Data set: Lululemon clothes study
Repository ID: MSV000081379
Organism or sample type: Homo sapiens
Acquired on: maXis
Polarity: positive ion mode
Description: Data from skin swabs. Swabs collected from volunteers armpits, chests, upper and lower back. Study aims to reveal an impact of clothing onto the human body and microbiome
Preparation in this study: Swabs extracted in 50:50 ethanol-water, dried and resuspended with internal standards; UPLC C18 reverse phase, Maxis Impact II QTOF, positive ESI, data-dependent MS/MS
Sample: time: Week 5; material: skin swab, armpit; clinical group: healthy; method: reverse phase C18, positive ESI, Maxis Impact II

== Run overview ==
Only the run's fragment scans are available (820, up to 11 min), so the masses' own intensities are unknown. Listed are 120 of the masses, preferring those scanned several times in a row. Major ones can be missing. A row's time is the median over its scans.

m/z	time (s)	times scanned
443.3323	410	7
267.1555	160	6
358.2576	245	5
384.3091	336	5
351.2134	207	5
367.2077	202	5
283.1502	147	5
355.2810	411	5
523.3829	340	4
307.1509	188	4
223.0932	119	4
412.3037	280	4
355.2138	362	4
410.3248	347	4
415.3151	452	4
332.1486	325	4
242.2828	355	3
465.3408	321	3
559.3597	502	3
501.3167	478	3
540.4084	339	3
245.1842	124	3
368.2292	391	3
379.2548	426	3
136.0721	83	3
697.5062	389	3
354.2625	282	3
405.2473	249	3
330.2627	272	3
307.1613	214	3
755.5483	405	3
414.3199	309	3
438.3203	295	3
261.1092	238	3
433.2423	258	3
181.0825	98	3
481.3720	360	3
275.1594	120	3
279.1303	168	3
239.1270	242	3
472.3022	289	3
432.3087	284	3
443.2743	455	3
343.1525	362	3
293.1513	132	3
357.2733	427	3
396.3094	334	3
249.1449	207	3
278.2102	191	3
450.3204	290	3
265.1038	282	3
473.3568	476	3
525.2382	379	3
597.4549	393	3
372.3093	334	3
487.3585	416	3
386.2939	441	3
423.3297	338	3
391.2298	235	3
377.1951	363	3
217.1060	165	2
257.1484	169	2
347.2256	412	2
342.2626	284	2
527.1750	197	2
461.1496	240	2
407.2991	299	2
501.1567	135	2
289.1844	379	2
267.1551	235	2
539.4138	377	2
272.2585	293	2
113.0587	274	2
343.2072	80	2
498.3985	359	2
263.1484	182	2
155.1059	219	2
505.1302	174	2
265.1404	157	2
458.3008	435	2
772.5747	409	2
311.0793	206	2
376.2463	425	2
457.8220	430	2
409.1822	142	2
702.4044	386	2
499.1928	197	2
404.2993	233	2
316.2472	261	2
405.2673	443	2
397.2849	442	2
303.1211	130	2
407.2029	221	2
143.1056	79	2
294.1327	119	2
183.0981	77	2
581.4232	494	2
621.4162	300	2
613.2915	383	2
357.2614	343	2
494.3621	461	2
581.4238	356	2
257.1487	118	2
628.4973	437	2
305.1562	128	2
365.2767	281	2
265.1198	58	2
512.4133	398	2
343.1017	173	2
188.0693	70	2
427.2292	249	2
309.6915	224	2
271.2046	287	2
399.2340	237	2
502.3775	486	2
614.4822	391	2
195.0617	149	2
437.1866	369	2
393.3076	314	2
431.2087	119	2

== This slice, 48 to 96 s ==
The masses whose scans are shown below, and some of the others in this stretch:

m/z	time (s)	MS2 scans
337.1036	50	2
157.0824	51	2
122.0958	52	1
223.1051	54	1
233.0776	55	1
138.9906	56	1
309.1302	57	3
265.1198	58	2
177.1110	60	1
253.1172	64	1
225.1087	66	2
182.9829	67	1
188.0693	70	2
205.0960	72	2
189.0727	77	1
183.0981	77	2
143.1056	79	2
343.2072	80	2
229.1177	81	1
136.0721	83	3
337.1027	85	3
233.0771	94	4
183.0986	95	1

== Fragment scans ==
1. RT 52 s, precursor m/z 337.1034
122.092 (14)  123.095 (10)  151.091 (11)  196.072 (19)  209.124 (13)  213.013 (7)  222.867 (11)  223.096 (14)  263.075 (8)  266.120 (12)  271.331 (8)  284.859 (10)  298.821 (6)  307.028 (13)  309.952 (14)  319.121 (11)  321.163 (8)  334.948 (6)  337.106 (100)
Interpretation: Ion formula probably C18H18NaO5+. Another ion of the same compound would help confirm this.

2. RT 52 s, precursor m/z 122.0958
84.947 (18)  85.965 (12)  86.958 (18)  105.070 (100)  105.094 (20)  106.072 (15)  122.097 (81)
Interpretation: Composition C8H12N+; not identified further. This scan alone may not settle the call.
Peak formulas, by exact mass:
- 122.097 precursor
- 105.070 C8H9+ (loss of NH3)

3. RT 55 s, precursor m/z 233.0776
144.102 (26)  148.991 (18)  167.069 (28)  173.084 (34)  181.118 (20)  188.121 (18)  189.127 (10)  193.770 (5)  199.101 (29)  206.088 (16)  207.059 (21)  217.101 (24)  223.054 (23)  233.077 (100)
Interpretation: Ion formula probably C11H14NaO4+. Another ion of the same compound would help confirm this. Much of the strong signal is not assigned to this ion.

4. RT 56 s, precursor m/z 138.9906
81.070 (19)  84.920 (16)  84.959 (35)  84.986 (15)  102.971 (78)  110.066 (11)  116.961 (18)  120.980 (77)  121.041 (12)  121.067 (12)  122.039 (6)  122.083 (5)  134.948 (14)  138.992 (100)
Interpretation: Likely inorganic or metal-containing ion.

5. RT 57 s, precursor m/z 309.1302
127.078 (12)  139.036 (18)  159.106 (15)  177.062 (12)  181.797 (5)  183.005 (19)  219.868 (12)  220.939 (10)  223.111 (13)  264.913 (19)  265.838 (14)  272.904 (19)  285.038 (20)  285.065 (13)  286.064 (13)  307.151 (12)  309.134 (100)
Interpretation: Composition C14H22NaO6+; not identified further. Another ion of the same compound would help confirm this. Much of the strong signal is not assigned to this ion.

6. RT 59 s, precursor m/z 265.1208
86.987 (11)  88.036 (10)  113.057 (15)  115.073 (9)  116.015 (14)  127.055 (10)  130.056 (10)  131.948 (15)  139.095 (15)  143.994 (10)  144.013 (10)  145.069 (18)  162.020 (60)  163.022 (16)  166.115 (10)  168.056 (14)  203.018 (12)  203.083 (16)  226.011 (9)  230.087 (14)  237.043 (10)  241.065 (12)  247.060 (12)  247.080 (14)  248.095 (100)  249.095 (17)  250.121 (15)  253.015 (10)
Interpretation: Neutral losses: NH3 to 248.095. Candidate ion formulas, none certain: C10H21N2O4S+ 0.24. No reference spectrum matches.

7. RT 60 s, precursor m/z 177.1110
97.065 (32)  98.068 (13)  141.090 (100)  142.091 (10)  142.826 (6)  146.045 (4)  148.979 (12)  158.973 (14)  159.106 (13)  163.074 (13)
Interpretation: C8H17O4+; most likely C8H16O4 as [M+H]+. No structure assigned. This scan alone may not settle the call.
Peak formulas, by exact mass:
- 141.090 C8H13O2+ (loss of 2 H2O)
- 97.065 C6H9O+

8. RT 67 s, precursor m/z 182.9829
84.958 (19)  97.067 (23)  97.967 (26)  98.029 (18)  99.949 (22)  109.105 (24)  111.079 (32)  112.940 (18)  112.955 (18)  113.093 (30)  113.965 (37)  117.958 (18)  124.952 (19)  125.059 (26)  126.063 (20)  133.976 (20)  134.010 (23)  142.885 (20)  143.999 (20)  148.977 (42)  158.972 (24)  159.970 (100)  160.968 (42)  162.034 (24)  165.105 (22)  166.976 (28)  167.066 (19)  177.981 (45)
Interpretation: Likely inorganic or metal-containing ion. This scan alone may not settle the call.

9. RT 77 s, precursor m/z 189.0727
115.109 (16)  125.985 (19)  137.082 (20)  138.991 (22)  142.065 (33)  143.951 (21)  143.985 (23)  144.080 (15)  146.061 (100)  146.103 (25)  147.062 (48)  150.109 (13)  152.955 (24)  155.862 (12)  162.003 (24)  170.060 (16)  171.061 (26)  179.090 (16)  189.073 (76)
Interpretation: Ion formula probably C11H10NO2+. What was isolated is the M+1 isotope of that ion.

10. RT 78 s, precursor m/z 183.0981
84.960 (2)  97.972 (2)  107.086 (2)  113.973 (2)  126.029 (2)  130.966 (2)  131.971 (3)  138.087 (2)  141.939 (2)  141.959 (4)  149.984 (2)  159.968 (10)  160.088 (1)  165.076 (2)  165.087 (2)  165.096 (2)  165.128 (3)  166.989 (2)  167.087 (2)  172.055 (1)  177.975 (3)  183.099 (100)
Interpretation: Likely inorganic or metal-containing ion. This scan alone may not settle the call.

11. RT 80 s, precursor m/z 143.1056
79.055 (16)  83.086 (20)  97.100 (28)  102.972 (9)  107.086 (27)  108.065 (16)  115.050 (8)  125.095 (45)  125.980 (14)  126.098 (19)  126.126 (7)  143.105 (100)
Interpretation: Neutral losses: H2O to 125.095, 2 H2O to 107.086, CH2O2 to 97.100. Fragments with one fitting formula: 97.100 C7H13+, 83.086 C6H11+. Formula: undetermined. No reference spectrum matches.

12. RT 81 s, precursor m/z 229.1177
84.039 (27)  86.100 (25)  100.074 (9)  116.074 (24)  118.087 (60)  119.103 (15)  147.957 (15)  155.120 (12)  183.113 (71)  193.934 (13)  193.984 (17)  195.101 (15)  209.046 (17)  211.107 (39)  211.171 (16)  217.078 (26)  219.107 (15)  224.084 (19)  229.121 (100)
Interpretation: C10H17N2O4+; most likely C10H16N2O4 as [M+H]+. No structure assigned.

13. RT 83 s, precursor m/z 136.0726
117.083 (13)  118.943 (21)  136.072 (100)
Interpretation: Ion formula probably C6H11NNaO+. This scan alone may not settle the call.

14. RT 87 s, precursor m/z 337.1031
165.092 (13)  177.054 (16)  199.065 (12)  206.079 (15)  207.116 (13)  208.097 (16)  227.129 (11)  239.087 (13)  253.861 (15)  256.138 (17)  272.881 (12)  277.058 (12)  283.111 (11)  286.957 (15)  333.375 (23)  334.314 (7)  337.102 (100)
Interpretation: Composition C18H18NaO5+; not identified further. Another ion of the same compound would help confirm this.

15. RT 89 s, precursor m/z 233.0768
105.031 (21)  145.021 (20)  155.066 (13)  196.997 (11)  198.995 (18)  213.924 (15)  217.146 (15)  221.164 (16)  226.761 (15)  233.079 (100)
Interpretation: Composition C11H14NaO4+; not identified further. Another ion of the same compound would help confirm this.

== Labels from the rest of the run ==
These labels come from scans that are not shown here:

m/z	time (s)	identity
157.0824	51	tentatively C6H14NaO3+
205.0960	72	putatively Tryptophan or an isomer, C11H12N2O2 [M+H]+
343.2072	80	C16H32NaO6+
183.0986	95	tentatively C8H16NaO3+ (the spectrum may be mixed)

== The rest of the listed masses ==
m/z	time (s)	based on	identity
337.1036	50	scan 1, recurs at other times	tentatively C18H18NaO5+ (perhaps background, or a peak's tail)
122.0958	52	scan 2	probably C8H12N+
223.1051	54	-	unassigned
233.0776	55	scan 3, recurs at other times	tentatively C11H14NaO4+ (the spectrum may be mixed) (perhaps background, or a peak's tail)
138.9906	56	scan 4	probably an inorganic or metal-containing ion
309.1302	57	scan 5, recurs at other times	probably C14H22NaO6+ (the spectrum may be mixed) (perhaps background, or a peak's tail)
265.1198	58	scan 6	unassigned
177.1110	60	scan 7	probably C8H16O4 [M+H]+
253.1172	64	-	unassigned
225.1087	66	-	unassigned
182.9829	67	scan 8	probably an inorganic or metal-containing ion
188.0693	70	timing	probably [M+H-NH3]+ of the molecule that gives 205.0960 (putatively Tryptophan or an isomer)
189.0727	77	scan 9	perhaps an isotope peak of C11H10NO2+
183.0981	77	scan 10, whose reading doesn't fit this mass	unassigned
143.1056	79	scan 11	unassigned
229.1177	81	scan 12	probably C10H16N2O4 [M+H]+
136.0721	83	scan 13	tentatively C6H11NNaO+
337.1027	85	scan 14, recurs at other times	probably C18H18NaO5+ (perhaps background, or a peak's tail)
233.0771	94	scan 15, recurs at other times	probably C11H14NaO4+ (perhaps background, or a peak's tail)

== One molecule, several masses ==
- At 72 s, 2 masses probably come from one molecule, putatively Tryptophan or an isomer (C11H12N2O2): 205.0960 [M+H]+ and 188.0693 [M+H-NH3]+.